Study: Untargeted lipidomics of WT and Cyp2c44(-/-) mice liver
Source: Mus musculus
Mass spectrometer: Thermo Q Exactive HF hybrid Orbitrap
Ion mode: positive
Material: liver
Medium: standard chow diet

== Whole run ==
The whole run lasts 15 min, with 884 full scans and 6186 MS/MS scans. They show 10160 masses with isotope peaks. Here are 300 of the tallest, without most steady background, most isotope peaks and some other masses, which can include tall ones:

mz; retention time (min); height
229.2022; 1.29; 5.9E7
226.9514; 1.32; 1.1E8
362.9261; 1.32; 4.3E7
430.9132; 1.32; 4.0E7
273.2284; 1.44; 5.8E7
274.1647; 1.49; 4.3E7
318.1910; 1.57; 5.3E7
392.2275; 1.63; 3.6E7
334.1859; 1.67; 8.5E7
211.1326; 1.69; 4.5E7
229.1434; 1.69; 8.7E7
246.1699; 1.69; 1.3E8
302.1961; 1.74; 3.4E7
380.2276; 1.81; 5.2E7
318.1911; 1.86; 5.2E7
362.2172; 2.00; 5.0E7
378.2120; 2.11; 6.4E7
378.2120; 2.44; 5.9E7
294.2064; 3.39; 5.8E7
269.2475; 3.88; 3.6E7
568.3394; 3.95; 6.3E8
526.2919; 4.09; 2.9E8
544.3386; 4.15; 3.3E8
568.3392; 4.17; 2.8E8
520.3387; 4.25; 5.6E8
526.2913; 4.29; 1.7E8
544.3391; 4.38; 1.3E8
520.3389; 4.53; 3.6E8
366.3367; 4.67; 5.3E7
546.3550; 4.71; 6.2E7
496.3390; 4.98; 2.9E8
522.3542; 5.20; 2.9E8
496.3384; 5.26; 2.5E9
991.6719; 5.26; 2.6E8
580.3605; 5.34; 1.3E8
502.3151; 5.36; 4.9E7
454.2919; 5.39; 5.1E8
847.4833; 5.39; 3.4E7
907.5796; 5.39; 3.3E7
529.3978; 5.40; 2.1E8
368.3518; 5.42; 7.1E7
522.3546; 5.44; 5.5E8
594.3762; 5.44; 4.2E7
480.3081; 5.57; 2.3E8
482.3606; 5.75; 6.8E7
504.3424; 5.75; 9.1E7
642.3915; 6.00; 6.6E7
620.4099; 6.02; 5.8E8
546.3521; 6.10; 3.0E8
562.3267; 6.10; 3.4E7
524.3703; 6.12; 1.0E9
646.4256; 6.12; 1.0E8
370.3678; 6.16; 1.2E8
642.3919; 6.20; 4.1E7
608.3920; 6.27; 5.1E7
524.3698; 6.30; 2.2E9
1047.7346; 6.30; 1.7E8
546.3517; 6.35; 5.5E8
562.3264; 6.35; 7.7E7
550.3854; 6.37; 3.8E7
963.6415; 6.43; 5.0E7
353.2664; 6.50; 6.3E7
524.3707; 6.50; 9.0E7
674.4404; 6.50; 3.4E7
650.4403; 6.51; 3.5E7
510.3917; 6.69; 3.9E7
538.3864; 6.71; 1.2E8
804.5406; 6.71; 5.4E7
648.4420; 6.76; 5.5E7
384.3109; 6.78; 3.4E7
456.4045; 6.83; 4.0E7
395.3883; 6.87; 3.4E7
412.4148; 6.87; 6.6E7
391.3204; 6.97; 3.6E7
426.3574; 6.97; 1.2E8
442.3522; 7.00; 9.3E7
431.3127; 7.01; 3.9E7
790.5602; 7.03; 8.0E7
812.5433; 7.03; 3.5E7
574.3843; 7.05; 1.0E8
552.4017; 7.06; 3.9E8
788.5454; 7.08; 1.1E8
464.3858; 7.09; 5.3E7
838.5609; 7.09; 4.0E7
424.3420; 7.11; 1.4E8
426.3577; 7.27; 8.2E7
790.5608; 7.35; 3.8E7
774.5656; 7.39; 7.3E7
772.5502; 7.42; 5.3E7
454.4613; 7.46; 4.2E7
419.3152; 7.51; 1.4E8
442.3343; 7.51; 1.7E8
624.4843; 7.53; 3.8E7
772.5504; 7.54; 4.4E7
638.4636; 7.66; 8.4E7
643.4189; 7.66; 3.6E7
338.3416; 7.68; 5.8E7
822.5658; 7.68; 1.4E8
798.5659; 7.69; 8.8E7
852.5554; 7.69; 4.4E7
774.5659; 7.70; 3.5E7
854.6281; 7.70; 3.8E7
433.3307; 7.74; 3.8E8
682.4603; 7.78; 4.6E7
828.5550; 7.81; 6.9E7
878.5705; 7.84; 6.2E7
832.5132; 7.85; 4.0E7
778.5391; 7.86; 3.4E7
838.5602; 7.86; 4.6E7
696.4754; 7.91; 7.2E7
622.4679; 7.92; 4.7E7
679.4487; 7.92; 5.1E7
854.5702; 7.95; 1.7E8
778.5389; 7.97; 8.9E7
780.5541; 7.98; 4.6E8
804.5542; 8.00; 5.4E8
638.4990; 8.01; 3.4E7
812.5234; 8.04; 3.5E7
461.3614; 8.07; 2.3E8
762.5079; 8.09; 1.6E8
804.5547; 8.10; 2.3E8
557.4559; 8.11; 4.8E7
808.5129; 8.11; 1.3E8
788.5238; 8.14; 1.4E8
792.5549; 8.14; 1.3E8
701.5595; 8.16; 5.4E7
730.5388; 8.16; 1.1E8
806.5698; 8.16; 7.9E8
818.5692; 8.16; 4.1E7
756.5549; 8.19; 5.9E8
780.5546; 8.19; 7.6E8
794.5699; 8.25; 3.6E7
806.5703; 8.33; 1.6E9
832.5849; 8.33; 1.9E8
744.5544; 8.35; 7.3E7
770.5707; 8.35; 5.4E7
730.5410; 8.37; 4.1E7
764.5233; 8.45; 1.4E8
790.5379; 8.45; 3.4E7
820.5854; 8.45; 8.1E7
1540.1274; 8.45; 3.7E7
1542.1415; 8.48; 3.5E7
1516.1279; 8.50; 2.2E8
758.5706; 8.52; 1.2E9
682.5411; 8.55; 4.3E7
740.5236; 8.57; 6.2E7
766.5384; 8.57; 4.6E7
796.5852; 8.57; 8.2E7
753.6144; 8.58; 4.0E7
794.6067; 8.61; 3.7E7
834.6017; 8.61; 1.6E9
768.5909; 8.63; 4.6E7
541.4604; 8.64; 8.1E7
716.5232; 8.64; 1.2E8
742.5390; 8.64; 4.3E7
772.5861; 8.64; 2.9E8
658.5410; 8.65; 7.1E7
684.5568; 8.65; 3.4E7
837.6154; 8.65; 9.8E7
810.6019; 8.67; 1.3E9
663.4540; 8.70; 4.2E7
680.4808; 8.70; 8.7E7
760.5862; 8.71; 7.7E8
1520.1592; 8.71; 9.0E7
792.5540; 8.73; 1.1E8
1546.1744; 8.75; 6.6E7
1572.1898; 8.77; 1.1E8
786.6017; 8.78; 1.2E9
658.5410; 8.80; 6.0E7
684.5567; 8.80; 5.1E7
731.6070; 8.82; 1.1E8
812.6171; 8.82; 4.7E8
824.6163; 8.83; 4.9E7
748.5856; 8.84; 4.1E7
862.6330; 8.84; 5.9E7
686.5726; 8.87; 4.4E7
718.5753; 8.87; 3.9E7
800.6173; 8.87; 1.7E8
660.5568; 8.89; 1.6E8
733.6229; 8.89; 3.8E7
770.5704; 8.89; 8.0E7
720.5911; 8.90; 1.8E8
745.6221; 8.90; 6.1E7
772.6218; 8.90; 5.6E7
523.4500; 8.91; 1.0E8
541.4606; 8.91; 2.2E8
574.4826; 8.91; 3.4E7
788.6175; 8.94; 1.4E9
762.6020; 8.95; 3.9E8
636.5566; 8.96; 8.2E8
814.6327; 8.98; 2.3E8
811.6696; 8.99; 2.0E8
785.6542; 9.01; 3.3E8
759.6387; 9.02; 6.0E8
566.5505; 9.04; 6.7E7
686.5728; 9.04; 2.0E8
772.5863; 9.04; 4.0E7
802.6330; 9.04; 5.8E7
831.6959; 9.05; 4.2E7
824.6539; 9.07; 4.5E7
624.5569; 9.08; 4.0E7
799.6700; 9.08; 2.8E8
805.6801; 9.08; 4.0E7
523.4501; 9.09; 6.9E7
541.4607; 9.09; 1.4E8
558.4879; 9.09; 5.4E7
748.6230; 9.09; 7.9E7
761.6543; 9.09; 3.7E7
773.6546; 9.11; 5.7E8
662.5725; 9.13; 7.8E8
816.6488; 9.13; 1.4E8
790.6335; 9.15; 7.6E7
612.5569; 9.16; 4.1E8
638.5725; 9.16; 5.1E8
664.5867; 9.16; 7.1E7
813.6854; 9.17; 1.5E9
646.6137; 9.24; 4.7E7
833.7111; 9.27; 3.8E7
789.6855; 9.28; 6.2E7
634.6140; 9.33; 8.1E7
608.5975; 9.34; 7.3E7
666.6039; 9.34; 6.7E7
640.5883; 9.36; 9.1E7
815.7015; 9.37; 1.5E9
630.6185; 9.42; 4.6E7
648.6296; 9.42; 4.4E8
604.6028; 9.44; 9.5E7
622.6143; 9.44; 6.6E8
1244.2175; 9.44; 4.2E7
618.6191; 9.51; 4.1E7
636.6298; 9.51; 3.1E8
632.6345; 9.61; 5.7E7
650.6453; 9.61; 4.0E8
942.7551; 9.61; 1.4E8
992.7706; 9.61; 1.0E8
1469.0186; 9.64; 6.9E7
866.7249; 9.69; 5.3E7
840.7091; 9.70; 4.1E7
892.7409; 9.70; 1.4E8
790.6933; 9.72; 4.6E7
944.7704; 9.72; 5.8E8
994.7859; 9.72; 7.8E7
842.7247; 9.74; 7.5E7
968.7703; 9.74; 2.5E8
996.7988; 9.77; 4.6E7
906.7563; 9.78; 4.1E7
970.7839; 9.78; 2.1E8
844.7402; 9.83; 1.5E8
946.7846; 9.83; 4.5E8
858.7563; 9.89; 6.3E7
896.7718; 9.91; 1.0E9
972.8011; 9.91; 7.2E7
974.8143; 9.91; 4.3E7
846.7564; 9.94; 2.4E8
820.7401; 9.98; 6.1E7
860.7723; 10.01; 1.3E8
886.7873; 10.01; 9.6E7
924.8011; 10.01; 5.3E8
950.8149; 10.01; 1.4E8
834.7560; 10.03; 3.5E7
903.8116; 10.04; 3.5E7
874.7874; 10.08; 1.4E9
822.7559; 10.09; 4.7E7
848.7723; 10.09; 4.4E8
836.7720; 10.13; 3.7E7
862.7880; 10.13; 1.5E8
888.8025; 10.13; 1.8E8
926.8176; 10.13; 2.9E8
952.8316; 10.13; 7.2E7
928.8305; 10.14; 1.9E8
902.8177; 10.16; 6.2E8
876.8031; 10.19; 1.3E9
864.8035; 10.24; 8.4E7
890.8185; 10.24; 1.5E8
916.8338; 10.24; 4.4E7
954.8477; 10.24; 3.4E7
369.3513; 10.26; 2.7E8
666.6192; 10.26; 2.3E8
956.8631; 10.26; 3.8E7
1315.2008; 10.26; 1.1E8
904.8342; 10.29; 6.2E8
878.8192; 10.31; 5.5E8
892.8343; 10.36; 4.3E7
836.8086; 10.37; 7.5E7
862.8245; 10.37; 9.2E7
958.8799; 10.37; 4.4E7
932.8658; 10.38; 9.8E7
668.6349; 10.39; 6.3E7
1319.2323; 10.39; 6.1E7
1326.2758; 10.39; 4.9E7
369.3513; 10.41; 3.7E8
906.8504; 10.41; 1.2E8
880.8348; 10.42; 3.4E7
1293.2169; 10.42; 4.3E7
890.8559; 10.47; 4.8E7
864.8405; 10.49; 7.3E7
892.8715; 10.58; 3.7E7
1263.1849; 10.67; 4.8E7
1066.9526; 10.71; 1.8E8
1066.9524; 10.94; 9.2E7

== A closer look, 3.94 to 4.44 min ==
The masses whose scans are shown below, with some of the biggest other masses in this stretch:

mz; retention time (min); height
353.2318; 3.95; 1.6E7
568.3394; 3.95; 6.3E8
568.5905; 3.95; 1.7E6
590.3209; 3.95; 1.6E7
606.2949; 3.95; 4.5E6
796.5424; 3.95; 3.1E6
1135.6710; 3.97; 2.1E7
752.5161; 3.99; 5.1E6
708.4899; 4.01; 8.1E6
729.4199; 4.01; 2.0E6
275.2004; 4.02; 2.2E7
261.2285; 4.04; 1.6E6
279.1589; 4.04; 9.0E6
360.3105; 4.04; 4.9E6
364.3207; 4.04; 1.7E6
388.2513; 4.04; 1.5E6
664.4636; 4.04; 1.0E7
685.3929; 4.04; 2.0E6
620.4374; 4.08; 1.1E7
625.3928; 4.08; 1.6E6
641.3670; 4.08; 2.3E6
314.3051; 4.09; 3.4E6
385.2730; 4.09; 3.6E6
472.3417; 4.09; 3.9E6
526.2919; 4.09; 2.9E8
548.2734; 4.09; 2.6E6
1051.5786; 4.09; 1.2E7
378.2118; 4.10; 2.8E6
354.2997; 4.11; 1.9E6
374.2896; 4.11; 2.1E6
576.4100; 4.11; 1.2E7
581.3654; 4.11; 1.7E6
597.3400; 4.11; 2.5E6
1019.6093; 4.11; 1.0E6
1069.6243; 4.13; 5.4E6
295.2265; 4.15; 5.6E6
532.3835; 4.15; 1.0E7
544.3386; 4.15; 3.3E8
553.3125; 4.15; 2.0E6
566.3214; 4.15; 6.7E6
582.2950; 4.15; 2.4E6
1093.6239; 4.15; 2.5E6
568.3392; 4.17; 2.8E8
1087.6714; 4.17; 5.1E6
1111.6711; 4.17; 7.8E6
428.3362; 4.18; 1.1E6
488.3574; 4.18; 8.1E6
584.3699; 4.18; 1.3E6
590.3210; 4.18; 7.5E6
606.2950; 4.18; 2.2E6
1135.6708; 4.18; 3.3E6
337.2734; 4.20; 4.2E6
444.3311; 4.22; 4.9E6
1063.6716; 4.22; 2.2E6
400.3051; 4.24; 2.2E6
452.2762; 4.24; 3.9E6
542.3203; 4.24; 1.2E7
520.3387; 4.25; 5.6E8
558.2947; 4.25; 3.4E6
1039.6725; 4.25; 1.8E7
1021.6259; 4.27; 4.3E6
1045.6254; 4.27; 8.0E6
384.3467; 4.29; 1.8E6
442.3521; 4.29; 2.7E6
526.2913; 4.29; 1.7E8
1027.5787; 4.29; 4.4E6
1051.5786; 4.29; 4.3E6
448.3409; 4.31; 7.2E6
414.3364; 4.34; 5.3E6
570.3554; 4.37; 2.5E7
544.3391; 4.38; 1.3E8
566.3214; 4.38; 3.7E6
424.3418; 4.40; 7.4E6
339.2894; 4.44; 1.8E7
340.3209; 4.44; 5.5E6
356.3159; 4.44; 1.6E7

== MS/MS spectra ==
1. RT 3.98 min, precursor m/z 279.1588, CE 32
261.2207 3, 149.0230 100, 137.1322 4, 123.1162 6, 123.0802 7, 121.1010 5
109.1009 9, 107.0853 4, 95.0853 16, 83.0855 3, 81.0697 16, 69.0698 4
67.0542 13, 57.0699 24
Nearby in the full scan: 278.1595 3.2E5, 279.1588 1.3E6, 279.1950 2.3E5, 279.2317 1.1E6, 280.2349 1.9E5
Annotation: C16H22O4, [M+H]+: Dibutyl phthalate or an isomer (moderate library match). CCCCOC(=O)c1ccccc1C(=O)OCCCC. Compound class: Benzenoids / Benzene and substituted derivatives.
Fragment ions: 149.0230 C8H5O3+; 137.1322 C10H17+; 109.1009 C8H13+; 95.0853 C7H11+; 81.0697 C6H9+; 69.0698 C5H9+; 67.0542 C5H7+

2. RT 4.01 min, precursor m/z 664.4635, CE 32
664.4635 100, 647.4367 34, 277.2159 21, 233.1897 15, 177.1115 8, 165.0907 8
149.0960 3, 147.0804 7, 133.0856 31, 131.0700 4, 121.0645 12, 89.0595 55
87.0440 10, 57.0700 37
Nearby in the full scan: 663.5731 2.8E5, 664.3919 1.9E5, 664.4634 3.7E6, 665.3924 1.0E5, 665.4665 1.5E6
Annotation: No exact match. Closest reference: Nonoxynol-9, CCCCCCCCCc1ccc(OCCOCCOCCOCCOCCOCCOCCOCCOCCO)cc1 ([M+NH4]+ 634.4525), shifted by +30.0106 (+CH2O). That gives C34H62O11 ([M+NH4]+). The scaffold is a hypothesis.
Fragment ions: 664.4635 C34H66NO11+ precursor; 647.4367 C34H63O11+ (NH3 lost); 277.2159 C18H29O2+; 177.1115 C8H17O4+; 165.0907 C10H13O2+; 149.0960 C10H13O+; 147.0804 C10H11O+; 133.0856 C6H13O3+; 131.0700 C6H11O3+; 121.0645 C8H9O+; 89.0595 C4H9O2+; 87.0440 C4H7O2+; 57.0700 C4H9+

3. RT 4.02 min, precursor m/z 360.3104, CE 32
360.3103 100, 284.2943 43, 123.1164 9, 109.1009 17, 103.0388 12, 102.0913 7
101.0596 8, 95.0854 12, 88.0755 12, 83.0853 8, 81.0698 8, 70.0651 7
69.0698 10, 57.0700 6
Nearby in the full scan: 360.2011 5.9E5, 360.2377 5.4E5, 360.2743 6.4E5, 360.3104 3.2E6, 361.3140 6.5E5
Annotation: Best ion formula, uncertain: C20H42NO4+. This ion alone may not settle the call. (p = 0.90).
Fragment ions: 360.3103 C20H42NO4+ precursor; 284.2943 C18H38NO+ (C2H4O3 lost); 109.1009 C8H13+; 103.0388 C4H7O3+; 102.0913 C5H12NO+; 101.0596 C5H9O2+; 95.0854 C7H11+; 88.0755 C4H10NO+; 83.0853 C6H11+; 81.0698 C6H9+; 70.0651 C4H8N+; 69.0698 C5H9+; 57.0700 C4H9+

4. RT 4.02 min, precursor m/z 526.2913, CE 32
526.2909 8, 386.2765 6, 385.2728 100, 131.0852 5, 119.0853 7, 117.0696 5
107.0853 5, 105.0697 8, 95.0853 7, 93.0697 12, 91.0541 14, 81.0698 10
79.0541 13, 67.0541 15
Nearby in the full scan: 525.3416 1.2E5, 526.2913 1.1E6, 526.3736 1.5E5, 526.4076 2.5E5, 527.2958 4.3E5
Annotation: Lipid: LPE 22:6 (C27H44NO7P, [M+H]+). The chain is known only by its carbons and double bonds.
Fragment ions: 526.2909 C27H45NO7P+ precursor; 385.2728 C25H37O3+; 131.0852 C10H11+; 119.0853 C9H11+; 117.0696 C9H9+; 107.0853 C8H11+; 105.0697 C8H9+; 95.0853 C7H11+; 93.0697 C7H9+; 91.0541 C7H7+; 81.0698 C6H9+; 79.0541 C6H7+; 67.0541 C5H7+

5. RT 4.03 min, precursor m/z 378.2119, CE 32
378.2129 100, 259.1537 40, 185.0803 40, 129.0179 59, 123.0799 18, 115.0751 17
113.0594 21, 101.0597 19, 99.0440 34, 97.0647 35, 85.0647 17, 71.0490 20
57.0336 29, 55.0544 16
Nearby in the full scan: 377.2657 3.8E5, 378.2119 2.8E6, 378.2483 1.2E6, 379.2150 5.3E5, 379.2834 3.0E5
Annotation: Best ion formula, uncertain: C17H32NO8+. (p = 0.65).
Fragment ions: 378.2129 C17H32NO8+ precursor; 259.1537 C13H23O5+; 185.0803 C9H13O4+; 129.0179 C5H5O4+; 115.0751 C6H11O2+; 113.0594 C6H9O2+; 101.0597 C5H9O2+; 99.0440 C5H7O2+; 97.0647 C6H9O+; 85.0647 C5H9O+; 71.0490 C4H7O+; 57.0336 C3H5O+; 55.0544 C4H7+

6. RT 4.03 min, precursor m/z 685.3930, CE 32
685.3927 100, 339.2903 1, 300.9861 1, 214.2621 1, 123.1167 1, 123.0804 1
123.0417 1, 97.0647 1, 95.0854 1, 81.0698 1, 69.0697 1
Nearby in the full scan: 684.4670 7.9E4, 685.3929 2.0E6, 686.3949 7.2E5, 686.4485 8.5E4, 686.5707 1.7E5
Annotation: Appears at about the same time as scan 2, and together they fit one molecule, C34H62O11, as [M+NH4]+ there and [M+K]+ here. The ion is then C34H62KO11+.
Fragment ions: 685.3927 C34H62KO11+ precursor; 339.2903 C21H39O3+; 97.0647 C6H9O+; 95.0854 C7H11+; 81.0698 C6H9+; 69.0697 C5H9+

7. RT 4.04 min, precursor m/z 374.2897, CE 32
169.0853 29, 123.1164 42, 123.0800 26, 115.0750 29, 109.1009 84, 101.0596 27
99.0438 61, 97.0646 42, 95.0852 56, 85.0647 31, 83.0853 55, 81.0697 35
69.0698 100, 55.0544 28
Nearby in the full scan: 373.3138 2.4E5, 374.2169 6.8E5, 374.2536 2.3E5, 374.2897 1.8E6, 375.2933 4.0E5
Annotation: C20H40NO5+; most likely C20H36O5 as [M+NH4]+. No structure assigned. (p = 0.90).
Fragment ions: 169.0853 C9H13O3+; 115.0750 C6H11O2+; 109.1009 C8H13+; 101.0596 C5H9O2+; 99.0438 C5H7O2+; 97.0646 C6H9O+; 95.0852 C7H11+; 85.0647 C5H9O+; 83.0853 C6H11+; 81.0697 C6H9+; 69.0698 C5H9+; 55.0544 C4H7+

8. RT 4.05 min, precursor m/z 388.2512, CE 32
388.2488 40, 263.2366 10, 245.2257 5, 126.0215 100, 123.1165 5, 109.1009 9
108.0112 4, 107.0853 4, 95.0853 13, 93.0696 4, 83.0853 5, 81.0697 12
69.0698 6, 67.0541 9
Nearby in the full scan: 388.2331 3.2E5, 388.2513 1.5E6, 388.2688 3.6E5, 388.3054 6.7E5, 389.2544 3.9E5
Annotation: Likely the lipid FA 18:2 amide of taurine (C20H37NO4S, [M+H]+). (p = 0.82) The spectrum may be mixed.
Fragment ions: 388.2488 C20H38NO4S+ precursor; 263.2366 C18H31O+; 245.2257 C18H29+; 126.0215 C2H8NO3S+; 109.1009 C8H13+; 108.0112 C2H6NO2S+; 95.0853 C7H11+; 93.0696 C7H9+; 83.0853 C6H11+; 81.0697 C6H9+; 69.0698 C5H9+; 67.0541 C5H7+

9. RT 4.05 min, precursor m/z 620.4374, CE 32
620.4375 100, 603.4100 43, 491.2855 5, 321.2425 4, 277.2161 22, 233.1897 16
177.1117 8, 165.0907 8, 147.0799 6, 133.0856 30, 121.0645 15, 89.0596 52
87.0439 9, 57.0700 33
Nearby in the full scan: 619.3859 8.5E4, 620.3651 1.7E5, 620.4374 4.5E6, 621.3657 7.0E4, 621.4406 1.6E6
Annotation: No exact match. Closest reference: Nonoxynol-9, CCCCCCCCCc1ccc(OCCOCCOCCOCCOCCOCCOCCOCCOCCO)cc1 ([M+NH4]+ 634.4525), shifted by -14.0157 (-CH2). Ion C32H62NO10+, neutral C32H58O10. Most simply one CH2 fewer (demethylated form or lower homolog), position undetermined. The formula is firmer than the structure.
Fragment ions: 620.4375 C32H62NO10+ precursor; 603.4100 C32H59O10+ (NH3 lost); 491.2855 C24H43O10+; 321.2425 C20H33O3+; 277.2161 C18H29O2+; 233.1897 C16H25O+; 177.1117 C8H17O4+; 165.0907 C10H13O2+; 147.0799 C10H11O+; 133.0856 C6H13O3+; 121.0645 C8H9O+; 89.0596 C4H9O2+; 87.0439 C4H7O2+; 57.0700 C4H9+

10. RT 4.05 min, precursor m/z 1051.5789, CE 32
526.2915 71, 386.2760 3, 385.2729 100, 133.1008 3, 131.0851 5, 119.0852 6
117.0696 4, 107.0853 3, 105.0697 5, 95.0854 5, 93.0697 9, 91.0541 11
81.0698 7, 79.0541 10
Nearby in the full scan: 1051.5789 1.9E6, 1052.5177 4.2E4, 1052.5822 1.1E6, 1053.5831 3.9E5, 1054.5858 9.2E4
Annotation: Elutes with scan 4, and together they fit one molecule, C27H44NO7P, as [M+H]+ there and [2M+H]+ here. So this ion is probably C54H89N2O14P2+.
Fragment ions: 131.0851 C10H11+; 119.0852 C9H11+; 105.0697 C8H9+; 95.0854 C7H11+; 93.0697 C7H9+; 91.0541 C7H7+; 81.0698 C6H9+; 79.0541 C6H7+

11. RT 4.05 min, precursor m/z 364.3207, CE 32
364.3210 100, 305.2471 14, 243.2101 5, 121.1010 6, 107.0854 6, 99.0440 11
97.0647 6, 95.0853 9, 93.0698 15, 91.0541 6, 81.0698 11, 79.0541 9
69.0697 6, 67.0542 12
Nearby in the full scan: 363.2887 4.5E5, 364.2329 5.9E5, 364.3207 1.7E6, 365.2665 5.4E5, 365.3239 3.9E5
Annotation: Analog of rosiptor (C=C1CCC2C(CN)C(C3(C)CCC(O)CC3CO)CCC12C); mass difference +42.0470, +C3H6. That gives C23H41NO2 ([M+H]+). The scaffold is a hypothesis.
Fragment ions: 364.3210 C23H42NO2+ precursor; 107.0854 C8H11+; 97.0647 C6H9O+; 95.0853 C7H11+; 93.0698 C7H9+; 91.0541 C7H7+; 81.0698 C6H9+; 79.0541 C6H7+; 69.0697 C5H9+; 67.0542 C5H7+

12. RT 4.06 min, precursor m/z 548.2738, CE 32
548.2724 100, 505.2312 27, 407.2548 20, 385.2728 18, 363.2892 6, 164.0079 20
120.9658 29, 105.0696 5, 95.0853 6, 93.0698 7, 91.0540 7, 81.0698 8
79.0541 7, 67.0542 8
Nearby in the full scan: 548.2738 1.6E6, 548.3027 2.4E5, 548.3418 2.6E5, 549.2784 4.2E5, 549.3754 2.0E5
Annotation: Elutes with scan 4, and together they fit one molecule, C27H44NO7P, as [M+H]+ there and [M+Na]+ here. That would make the ion C27H44NNaO7P+.
Fragment ions: 548.2724 C27H44NNaO7P+ precursor; 505.2312 C25H39NaO7P+ (C2H5N lost); 407.2548 C25H36NaO3+; 363.2892 C23H39O3+; 164.0079 C2H8NNaO4P+; 105.0696 C8H9+; 95.0853 C7H11+; 93.0698 C7H9+; 91.0540 C7H7+; 81.0698 C6H9+; 79.0541 C6H7+; 67.0542 C5H7+

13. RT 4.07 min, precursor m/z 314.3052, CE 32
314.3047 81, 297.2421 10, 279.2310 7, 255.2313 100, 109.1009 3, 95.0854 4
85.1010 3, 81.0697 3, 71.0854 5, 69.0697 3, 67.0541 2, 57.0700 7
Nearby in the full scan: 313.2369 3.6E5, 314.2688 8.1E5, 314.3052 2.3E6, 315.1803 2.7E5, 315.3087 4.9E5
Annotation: [M]+ of C19H40NO2; a weak lead is trimethyl(2-tetradecanoyloxyethyl)azanium, CCCCCCCCCCCCCC(=O)OCC[N+](C)(C)C or something close to it. (p = 0.53). Likely class: Organonitrogen compounds.
Fragment ions: 314.3047 C19H40NO2+ precursor; 255.2313 C16H31O2+ (C3H9N lost); 71.0854 C5H11+; 57.0700 C4H9+

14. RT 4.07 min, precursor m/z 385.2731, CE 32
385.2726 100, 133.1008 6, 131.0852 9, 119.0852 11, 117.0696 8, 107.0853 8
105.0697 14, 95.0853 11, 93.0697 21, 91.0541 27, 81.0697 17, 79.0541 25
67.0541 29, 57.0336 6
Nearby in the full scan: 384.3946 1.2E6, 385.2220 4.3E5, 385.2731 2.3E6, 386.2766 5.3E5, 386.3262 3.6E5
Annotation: Ion formula C25H37O3+; adduct and structure open. (p = 0.99).
Fragment ions: 385.2726 C25H37O3+ precursor; 133.1008 C10H13+; 131.0852 C10H11+; 119.0852 C9H11+; 117.0696 C9H9+; 107.0853 C8H11+; 105.0697 C8H9+; 95.0853 C7H11+; 93.0697 C7H9+; 91.0541 C7H7+; 81.0697 C6H9+; 79.0541 C6H7+; 67.0541 C5H7+; 57.0336 C3H5O+

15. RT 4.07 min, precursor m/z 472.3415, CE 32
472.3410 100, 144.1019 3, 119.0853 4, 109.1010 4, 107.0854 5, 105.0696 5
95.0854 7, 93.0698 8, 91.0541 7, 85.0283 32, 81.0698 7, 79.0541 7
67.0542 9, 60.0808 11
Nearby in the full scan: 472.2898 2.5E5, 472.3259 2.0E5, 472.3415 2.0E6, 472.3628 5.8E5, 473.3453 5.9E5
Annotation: Ion formula C29H46NO4+; adduct and structure open. (p = 1.00). Likely class: Fatty Acyls.
Fragment ions: 472.3410 C29H46NO4+ precursor; 144.1019 C7H14NO2+; 119.0853 C9H11+; 109.1010 C8H13+; 107.0854 C8H11+; 105.0696 C8H9+; 95.0854 C7H11+; 93.0698 C7H9+; 91.0541 C7H7+; 85.0283 C4H5O2+; 81.0698 C6H9+; 79.0541 C6H7+; 67.0542 C5H7+; 60.0808 C3H10N+

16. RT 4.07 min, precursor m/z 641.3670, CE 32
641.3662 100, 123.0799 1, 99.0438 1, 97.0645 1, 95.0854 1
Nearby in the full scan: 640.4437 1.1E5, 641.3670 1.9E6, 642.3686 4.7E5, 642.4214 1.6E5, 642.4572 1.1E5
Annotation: Appears at about the same time as scan 9, and together they fit one molecule, C32H58O10, as [M+NH4]+ there and [M+K]+ here. The ion is then C32H58KO10+.
Fragment ions: 641.3662 C32H58KO10+ precursor; 99.0438 C5H7O2+; 97.0645 C6H9O+; 95.0854 C7H11+

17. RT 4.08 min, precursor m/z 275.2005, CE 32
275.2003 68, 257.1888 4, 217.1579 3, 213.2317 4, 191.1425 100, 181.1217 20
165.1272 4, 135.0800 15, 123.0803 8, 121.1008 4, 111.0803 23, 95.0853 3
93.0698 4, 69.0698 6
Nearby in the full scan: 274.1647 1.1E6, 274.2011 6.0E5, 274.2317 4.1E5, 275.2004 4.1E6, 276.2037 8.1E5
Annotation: Ion formula C18H27O2+; adduct and structure open. (p = 1.00).
Fragment ions: 275.2003 C18H27O2+ precursor; 191.1425 C13H19O+ (C5H8O lost); 181.1217 C11H17O2+ (C7H10 lost); 165.1272 C11H17O+; 135.0800 C9H11O+; 111.0803 C7H11O+; 69.0698 C5H9+

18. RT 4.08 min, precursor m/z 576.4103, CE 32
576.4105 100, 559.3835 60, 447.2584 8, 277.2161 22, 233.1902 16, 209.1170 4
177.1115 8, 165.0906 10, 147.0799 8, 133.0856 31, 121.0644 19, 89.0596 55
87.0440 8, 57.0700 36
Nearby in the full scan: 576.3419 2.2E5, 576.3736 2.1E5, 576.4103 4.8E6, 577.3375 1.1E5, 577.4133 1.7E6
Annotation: [M+NH4]+ of C30H54O9; best candidate, uncertain: Anapoe-X-114, CC(C)(C)CC(C)(C)c1ccc(OCCOCCOCCOCCOCCOCCOCCOCCO)cc1. (p = 0.53).
Fragment ions: 576.4105 C30H58NO9+ precursor; 559.3835 C30H55O9+ (NH3 lost); 447.2584 C22H39O9+; 277.2161 C18H29O2+; 233.1902 C16H25O+; 209.1170 C12H17O3+; 177.1115 C8H17O4+; 165.0906 C10H13O2+; 147.0799 C10H11O+; 133.0856 C6H13O3+; 121.0644 C8H9O+; 89.0596 C4H9O2+; 87.0440 C4H7O2+; 57.0700 C4H9+
Structure candidates for C30H54O9 [M+NH4]+, most likely first: 0.53 Anapoe-X-114, CC(C)(C)CC(C)(C)c1ccc(OCCOCCOCCOCCOCCOCCOCCOCCO)cc1; 0.11 CCCCCCCCc1ccc(OCCOCCOCCOCCOCCOCCOCCOCCO)cc1; 0.36 other

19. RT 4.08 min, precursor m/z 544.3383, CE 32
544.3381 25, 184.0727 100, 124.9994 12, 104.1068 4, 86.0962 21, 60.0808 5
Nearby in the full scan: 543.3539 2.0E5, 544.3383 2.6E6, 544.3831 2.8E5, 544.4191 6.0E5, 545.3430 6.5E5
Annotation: lysophosphatidylcholine; LPC 20:4; C28H50NO7P; [M+H]+.
Fragment ions: 544.3381 C28H51NO7P+ precursor; 184.0727 C5H15NO4P+; 124.9994 C2H6O4P+; 86.0962 C5H12N+; 60.0808 C3H10N+

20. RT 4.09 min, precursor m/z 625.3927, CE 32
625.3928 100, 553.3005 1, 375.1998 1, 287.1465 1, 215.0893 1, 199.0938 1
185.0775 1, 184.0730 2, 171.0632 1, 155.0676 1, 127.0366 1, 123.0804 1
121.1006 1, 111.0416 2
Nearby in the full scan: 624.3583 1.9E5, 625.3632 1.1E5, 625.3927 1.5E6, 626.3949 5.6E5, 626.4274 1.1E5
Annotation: Appears at about the same time as scan 9, and the two masses fit one molecule, C32H58O10, as [M+NH4]+ there and [M+Na]+ here. Going by this scan only: Ranked ion formulas (unconfirmed): C32H58NaO10+, score 0.20.

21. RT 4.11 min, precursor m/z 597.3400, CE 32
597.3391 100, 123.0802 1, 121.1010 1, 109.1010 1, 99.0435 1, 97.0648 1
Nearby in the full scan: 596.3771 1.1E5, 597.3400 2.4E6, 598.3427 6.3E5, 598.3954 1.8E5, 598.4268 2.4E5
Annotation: Elutes with scan 18, and the two masses fit one molecule, C30H54O9, as [M+NH4]+ there and [M+K]+ here. So this ion is probably C30H54KO9+.
Fragment ions: 597.3391 C30H54KO9+ precursor; 109.1010 C8H13+; 99.0435 C5H7O2+; 97.0648 C6H9O+

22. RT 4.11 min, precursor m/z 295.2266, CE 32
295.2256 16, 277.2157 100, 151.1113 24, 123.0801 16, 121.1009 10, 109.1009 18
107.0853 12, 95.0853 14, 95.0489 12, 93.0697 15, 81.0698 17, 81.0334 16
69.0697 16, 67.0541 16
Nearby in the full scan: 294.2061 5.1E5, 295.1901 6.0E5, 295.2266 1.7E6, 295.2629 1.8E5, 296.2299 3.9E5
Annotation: A weak lead: FA 18:3;O, C18H30O3, [M+H]+. (p = 0.55).
Fragment ions: 295.2256 C18H31O3+ precursor; 277.2157 C18H29O2+ (H2O lost); 151.1113 C10H15O+; 109.1009 C8H13+; 107.0853 C8H11+; 95.0853 C7H11+; 95.0489 C6H7O+; 93.0697 C7H9+; 81.0698 C6H9+; 81.0334 C5H5O+; 69.0697 C5H9+; 67.0541 C5H7+

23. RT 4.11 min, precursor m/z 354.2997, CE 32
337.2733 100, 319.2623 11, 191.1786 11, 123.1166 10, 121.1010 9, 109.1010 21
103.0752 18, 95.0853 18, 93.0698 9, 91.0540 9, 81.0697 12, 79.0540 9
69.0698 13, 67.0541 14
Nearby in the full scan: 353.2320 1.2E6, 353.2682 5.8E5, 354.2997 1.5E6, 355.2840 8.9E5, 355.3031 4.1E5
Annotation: Ion formula C21H40NO3+; adduct and structure open. (p = 0.93).
Fragment ions: 337.2733 C21H37O3+ (NH3 lost); 319.2623 C21H35O2+ (H2O + NH3 lost); 191.1786 C14H23+; 109.1010 C8H13+; 103.0752 C5H11O2+; 95.0853 C7H11+; 93.0698 C7H9+; 91.0540 C7H7+; 81.0697 C6H9+; 79.0540 C6H7+; 69.0698 C5H9+; 67.0541 C5H7+

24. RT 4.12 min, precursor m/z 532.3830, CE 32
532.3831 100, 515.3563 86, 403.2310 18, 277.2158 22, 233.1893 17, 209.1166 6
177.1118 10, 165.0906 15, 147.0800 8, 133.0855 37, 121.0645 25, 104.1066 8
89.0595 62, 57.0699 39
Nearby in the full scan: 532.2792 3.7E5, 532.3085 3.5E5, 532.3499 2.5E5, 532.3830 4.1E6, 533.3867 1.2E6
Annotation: Likely CC(C)(C)CC(C)(C)c1ccc(OCCOCCOCCOCCOCCOCCOCCO)cc1 (C28H50O8, [M+NH4]+). (p = 0.75). Likely class: Benzene and substituted derivatives.
Fragment ions: 532.3831 C28H54NO8+ precursor; 515.3563 C28H51O8+ (NH3 lost); 403.2310 C20H35O8+ (piece *c1ccc(OCCOCCOCCOCCOCCOCCOCCO)cc1); 277.2158 C18H29O2+ (piece *CCOCCOc1ccc(C(C)(C)CC(C)(C)C)cc1); 233.1893 C16H25O+ (piece *CCOc1ccc(C(C)(C)CC(C)(C)C)cc1); 209.1166 C12H17O3+; 165.0906 C10H13O2+; 147.0800 C10H11O+; 121.0645 C8H9O+; 57.0699 C4H9+ (piece *C(C)(C)C)
Structure candidates for C28H50O8 [M+NH4]+, most likely first: 0.75 CC(C)(C)CC(C)(C)c1ccc(OCCOCCOCCOCCOCCOCCOCCO)cc1; 0.25 other

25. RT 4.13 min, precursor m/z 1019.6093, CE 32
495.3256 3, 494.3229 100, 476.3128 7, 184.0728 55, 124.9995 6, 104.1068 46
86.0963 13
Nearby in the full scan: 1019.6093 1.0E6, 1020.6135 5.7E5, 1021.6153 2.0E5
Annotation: By mass alone: 104.1068 C5H14NO+, 86.0963 C5H12N+.

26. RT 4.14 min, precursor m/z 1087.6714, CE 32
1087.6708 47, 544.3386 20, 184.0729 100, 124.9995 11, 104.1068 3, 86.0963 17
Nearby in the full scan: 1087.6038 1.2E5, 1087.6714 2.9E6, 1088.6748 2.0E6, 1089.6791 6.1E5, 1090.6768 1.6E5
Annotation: Elutes with scan 19, and the two masses fit one molecule, C28H50NO7P, as [M+H]+ there and [2M+H]+ here. The ion is then C56H101N2O14P2+.
Fragment ions: 1087.6708 C56H101N2O14P2+ precursor; 184.0729 C5H15NO4P+; 124.9995 C2H6O4P+; 86.0963 C5H12N+

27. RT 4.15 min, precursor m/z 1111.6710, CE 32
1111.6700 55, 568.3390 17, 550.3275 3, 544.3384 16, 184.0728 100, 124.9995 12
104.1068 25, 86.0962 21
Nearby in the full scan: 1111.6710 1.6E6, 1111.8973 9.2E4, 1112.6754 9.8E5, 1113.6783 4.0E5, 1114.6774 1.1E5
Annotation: By mass alone: 104.1068 C5H14NO+, 86.0962 C5H12N+.

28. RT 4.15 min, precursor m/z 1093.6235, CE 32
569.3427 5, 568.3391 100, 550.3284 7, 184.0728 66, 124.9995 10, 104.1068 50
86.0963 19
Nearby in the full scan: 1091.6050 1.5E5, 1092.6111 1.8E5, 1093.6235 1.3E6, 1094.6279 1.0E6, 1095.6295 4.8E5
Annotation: By mass alone: 104.1068 C5H14NO+, 86.0963 C5H12N+.

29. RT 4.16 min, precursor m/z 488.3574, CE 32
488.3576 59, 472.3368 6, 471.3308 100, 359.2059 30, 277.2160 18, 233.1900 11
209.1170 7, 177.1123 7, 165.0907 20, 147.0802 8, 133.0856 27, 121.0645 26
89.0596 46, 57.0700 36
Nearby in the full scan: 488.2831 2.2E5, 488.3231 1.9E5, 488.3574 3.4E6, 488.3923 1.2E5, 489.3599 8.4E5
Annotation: Likely CC(C)(C)CC(C)(C)c1ccc(OCCOCCOCCOCCOCCOCCO)cc1 (C26H46O7, [M+NH4]+). (p = 0.77). Likely class: Benzene and substituted derivatives.
Fragment ions: 488.3576 C26H50NO7+ precursor; 471.3308 C26H47O7+ (NH3 lost); 359.2059 C18H31O7+ (piece *c1ccc(OCCOCCOCCOCCOCCOCCO)cc1); 233.1900 C16H25O+ (piece *CCOc1ccc(C(C)(C)CC(C)(C)C)cc1); 209.1170 C12H17O3+; 165.0907 C10H13O2+; 147.0802 C10H11O+; 121.0645 C8H9O+; 57.0700 C4H9+ (piece *C(C)(C)C)
Structure candidates for C26H46O7 [M+NH4]+, most likely first: 0.77 CC(C)(C)CC(C)(C)c1ccc(OCCOCCOCCOCCOCCOCCO)cc1; 0.23 other

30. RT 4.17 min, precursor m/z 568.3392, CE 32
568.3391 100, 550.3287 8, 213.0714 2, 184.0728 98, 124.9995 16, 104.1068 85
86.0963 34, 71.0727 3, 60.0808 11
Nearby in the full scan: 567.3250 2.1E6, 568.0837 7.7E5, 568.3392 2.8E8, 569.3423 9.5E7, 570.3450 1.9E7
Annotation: [M+H]+ of LPC 22:6, C30H50NO7P (rule-based lipid annotation).
Fragment ions: 568.3391 C30H51NO7P+ precursor; 550.3287 C30H49NO6P+ (H2O lost); 184.0728 C5H15NO4P+; 124.9995 C2H6O4P+; 104.1068 C5H14NO+; 86.0963 C5H12N+; 60.0808 C3H10N+

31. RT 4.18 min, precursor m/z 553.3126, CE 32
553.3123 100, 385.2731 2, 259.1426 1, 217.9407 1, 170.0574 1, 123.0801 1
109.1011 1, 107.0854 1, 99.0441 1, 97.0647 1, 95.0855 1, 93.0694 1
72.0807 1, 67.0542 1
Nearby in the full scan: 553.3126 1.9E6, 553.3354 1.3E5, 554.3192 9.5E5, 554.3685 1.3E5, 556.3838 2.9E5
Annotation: Appears at about the same time as scan 24, and the two masses fit one molecule, C28H50O8, as [M+NH4]+ there and [M+K]+ here. [M+K]+ of C28H50O8; best candidate, uncertain: CC(C)(C)CC(C)(C)c1ccc(OCCOCCOCCOCCOCCOCCOCCO)cc1. (p = 0.69). Likely class: Benzene and substituted derivatives. This ion alone may not settle the call.
Fragment ions: 553.3123 C28H50KO8+ precursor; 170.0574 C8H10O4+•; 109.1011 C8H13+; 107.0854 C8H11+; 99.0441 C5H7O2+; 97.0647 C6H9O+; 95.0855 C7H11+; 93.0694 C7H9+; 67.0542 C5H7+

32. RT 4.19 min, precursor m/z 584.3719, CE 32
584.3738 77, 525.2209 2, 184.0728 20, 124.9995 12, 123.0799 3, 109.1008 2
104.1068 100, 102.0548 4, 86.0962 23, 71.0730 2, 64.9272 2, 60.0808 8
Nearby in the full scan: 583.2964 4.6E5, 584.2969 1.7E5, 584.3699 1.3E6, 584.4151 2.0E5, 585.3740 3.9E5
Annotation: Best ion formula, uncertain: C31H55NO7P+. (p = 0.78). Likely class: Glycerophospholipids.
Fragment ions: 584.3738 C31H55NO7P+ precursor; 184.0728 C5H15NO4P+; 124.9995 C2H6O4P+; 104.1068 C5H14NO+; 86.0962 C5H12N+; 60.0808 C3H10N+

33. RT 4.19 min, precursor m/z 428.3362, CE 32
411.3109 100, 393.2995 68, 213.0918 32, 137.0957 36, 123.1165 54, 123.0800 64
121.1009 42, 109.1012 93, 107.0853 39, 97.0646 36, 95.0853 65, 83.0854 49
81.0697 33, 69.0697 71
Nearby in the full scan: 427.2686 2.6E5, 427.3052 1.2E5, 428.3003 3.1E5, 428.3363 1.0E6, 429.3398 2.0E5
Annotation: C24H46NO5+; most likely C24H42O5 as [M+NH4]+. No structure assigned. (p = 0.95).
Fragment ions: 411.3109 C24H43O5+ (NH3 lost); 393.2995 C24H41O4+ (H2O + NH3 lost); 137.0957 C9H13O+; 109.1012 C8H13+; 107.0853 C8H11+; 97.0646 C6H9O+; 95.0853 C7H11+; 83.0854 C6H11+; 81.0697 C6H9+; 69.0697 C5H9+

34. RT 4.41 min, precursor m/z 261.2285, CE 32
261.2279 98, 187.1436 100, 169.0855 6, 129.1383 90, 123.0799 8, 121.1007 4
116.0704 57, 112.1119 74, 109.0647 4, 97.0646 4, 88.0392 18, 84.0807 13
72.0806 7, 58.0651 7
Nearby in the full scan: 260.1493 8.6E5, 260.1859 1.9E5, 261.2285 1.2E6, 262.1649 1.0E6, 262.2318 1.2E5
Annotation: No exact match. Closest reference: N1-acetylspermine, CC(=O)NCCCNCCCCNCCCN ([M+H]+ 245.2336), shifted by +15.9949 (+O). That gives C12H28N4O2 ([M+H]+). The formula is firmer than the structure.
Fragment ions: 261.2279 C12H29N4O2+ precursor; 187.1436 C9H19N2O2+ (C3H10N2 lost); 129.1383 C7H17N2+; 116.0704 C5H10NO2+; 112.1119 C7H14N+; 88.0392 C3H6NO2+; 84.0807 C5H10N+; 72.0806 C4H10N+; 58.0651 C3H8N+

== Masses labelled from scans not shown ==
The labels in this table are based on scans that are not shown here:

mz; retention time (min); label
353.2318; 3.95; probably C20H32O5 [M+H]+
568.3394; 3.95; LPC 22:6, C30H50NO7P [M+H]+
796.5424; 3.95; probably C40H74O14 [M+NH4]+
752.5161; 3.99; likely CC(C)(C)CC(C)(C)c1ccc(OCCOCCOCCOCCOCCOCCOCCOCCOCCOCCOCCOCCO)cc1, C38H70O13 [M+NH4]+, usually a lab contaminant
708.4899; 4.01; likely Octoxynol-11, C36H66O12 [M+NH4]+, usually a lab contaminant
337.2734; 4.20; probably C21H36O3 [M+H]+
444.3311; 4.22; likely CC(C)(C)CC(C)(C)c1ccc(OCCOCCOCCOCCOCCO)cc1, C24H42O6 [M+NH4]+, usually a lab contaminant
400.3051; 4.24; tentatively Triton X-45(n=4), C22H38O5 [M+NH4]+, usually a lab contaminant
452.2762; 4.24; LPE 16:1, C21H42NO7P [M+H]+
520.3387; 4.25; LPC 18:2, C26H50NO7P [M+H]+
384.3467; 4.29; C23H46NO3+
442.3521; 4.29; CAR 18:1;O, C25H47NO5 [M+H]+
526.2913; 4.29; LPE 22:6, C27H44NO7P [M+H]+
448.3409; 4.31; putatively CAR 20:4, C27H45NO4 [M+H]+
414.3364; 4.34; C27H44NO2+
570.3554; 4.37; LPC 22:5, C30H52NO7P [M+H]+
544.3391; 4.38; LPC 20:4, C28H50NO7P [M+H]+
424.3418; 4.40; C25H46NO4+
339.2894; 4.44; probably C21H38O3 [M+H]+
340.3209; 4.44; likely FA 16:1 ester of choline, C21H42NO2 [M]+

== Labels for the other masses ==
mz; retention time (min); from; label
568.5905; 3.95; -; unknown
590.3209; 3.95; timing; probably [M+Na]+ of the molecule that gives 568.3394 (LPC 22:6)
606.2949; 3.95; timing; probably [M+K]+ of the molecule that gives 568.3394 (LPC 22:6)
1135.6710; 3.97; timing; probably [2M+H]+ of the molecule that gives 568.3394 (LPC 22:6)
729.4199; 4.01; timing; probably [M+K]+ of the molecule that gives 708.4899 (likely Octoxynol-11), usually a lab contaminant
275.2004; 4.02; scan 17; C18H27O2+
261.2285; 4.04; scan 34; probably C12H28N4O2 [M+H]+
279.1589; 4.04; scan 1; tentatively Dibutyl phthalate or an isomer, C16H22O4 [M+H]+, usually a lab contaminant
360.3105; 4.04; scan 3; tentatively C20H42NO4+
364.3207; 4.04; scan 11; probably C23H41NO2 [M+H]+
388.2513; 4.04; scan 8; likely FA 18:2 amide of taurine, C20H37NO4S [M+H]+ (the spectrum may be mixed)
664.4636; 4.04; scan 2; probably C34H62O11 [M+NH4]+, in a PEG-type series, so probably a contaminant
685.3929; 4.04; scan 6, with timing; probably [M+K]+ of the molecule that gives 664.4636 (C34H62O11), in a PEG-type series, so probably a contaminant
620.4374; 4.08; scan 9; probably C32H58O10 [M+NH4]+, in a PEG-type series, so probably a contaminant
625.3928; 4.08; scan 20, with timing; probably [M+Na]+ of the molecule that gives 620.4374 (C32H58O10), in a PEG-type series, so probably a contaminant
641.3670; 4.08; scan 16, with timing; probably [M+K]+ of the molecule that gives 620.4374 (C32H58O10), in a PEG-type series, so probably a contaminant
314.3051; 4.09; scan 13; tentatively trimethyl(2-tetradecanoyloxyethyl)azanium or an isomer, C19H40NO2 [M]+
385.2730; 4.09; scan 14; C25H37O3+
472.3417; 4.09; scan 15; C29H46NO4+
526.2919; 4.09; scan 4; LPE 22:6, C27H44NO7P [M+H]+
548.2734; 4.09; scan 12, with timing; probably [M+Na]+ of the molecule that gives 526.2919 (LPE 22:6)
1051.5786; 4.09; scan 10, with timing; probably [2M+H]+ of the molecule that gives 526.2919 (LPE 22:6)
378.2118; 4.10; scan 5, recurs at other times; tentatively C17H32NO8+ (perhaps background, or a peak's tail)
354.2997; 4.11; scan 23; C21H40NO3+
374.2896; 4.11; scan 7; probably C20H36O5 [M+NH4]+
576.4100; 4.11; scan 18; tentatively Anapoe-X-114, C30H54O9 [M+NH4]+, usually a lab contaminant
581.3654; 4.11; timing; probably [M+Na]+ of the molecule that gives 576.4100 (tentatively Anapoe-X-114), usually a lab contaminant
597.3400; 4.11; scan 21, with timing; probably [M+K]+ of the molecule that gives 576.4100 (tentatively Anapoe-X-114), usually a lab contaminant
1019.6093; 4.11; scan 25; unknown
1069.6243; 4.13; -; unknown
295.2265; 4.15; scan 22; tentatively FA 18:3;O, C18H30O3 [M+H]+
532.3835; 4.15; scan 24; likely CC(C)(C)CC(C)(C)c1ccc(OCCOCCOCCOCCOCCOCCOCCO)cc1, C28H50O8 [M+NH4]+, usually a lab contaminant
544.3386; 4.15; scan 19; LPC 20:4, C28H50NO7P [M+H]+
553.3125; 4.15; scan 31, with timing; probably [M+K]+ of the molecule that gives 532.3835 (C28H50O8), usually a lab contaminant
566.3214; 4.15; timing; probably [M+Na]+ of the molecule that gives 544.3386 (LPC 20:4)
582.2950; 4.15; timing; probably [M+K]+ of the molecule that gives 544.3386 (LPC 20:4)
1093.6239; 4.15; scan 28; unknown
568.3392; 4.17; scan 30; LPC 22:6, C30H50NO7P [M+H]+
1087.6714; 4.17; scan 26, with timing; probably [2M+H]+ of the molecule that gives 544.3386 (LPC 20:4)
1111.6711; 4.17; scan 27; unknown
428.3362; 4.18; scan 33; probably C24H42O5 [M+NH4]+
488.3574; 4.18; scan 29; likely CC(C)(C)CC(C)(C)c1ccc(OCCOCCOCCOCCOCCOCCO)cc1, C26H46O7 [M+NH4]+, usually a lab contaminant
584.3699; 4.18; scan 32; tentatively C31H55NO7P+
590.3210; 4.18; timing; probably [M+Na]+ of the molecule that gives 568.3392 (LPC 22:6)
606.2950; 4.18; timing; probably [M+K]+ of the molecule that gives 568.3392 (LPC 22:6)
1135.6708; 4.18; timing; probably [2M+H]+ of the molecule that gives 568.3392 (LPC 22:6)
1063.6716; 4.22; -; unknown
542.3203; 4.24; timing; probably [M+Na]+ of the molecule that gives 520.3387 (LPC 18:2)
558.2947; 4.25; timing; probably [M+K]+ of the molecule that gives 520.3387 (LPC 18:2)
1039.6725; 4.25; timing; probably [2M+H]+ of the molecule that gives 520.3387 (LPC 18:2)
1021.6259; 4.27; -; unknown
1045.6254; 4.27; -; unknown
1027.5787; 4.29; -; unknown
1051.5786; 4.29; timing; probably [2M+H]+ of the molecule that gives 526.2913 (LPE 22:6)
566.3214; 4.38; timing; probably [M+Na]+ of the molecule that gives 544.3391 (LPC 20:4)
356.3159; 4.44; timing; probably [M+NH4]+ of the molecule that gives 339.2894 (C21H38O3)

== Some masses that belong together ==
- At 3.95 min, 4 masses probably come from one molecule, LPC 22:6 (C30H50NO7P): 568.3394 [M+H]+, 590.3209 [M+Na]+, 606.2949 [M+K]+ and 1135.6710 [2M+H]+.
- At 4.01 min, 2 masses probably come from one molecule, likely Octoxynol-11 (C36H66O12), usually a lab contaminant: 708.4899 [M+NH4]+ and 729.4199 [M+K]+.
- At 4.04 min, 2 masses probably come from one molecule, C34H62O11, in a PEG-type series, so probably a contaminant: 664.4636 [M+NH4]+ and 685.3929 [M+K]+.
- At 4.08 min, 3 masses probably come from one molecule, C32H58O10, in a PEG-type series, so probably a contaminant: 620.4374 [M+NH4]+, 625.3928 [M+Na]+ and 641.3670 [M+K]+.
- At 4.09 min, 3 masses probably come from one molecule, LPE 22:6 (C27H44NO7P): 526.2919 [M+H]+, 548.2734 [M+Na]+ and 1051.5786 [2M+H]+.
- At 4.11 min, 3 masses probably come from one molecule, tentatively Anapoe-X-114 (C30H54O9), usually a lab contaminant: 576.4100 [M+NH4]+, 581.3654 [M+Na]+ and 597.3400 [M+K]+.
- At 4.15 min, 4 masses probably come from one molecule, LPC 20:4 (C28H50NO7P): 544.3386 [M+H]+, 566.3214 [M+Na]+, 582.2950 [M+K]+ and 1087.6714 [2M+H]+.
- At 4.15 min, 2 masses probably come from one molecule, likely CC(C)(C)CC(C)(C)c1ccc(OCCOCCOCCOCCOCCOCCOCCO)cc1 (C28H50O8), usually a lab contaminant: 532.3835 [M+NH4]+ and 553.3125 [M+K]+.
- At 4.17 min, 4 masses probably come from one molecule, LPC 22:6 (C30H50NO7P): 568.3392 [M+H]+, 590.3210 [M+Na]+, 606.2950 [M+K]+ and 1135.6708 [2M+H]+.
- At 4.25 min, 4 masses probably come from one molecule, LPC 18:2 (C26H50NO7P): 520.3387 [M+H]+, 542.3203 [M+Na]+, 558.2947 [M+K]+ and 1039.6725 [2M+H]+.
- At 4.29 min, 2 masses probably come from one molecule, LPE 22:6 (C27H44NO7P): 526.2913 [M+H]+ and 1051.5786 [2M+H]+.
- At 4.38 min, 2 masses probably come from one molecule, LPC 20:4 (C28H50NO7P): 544.3391 [M+H]+ and 566.3214 [M+Na]+.
- At 4.44 min, 2 masses probably come from one molecule, C21H38O3: 339.2894 [M+H]+ and 356.3159 [M+NH4]+.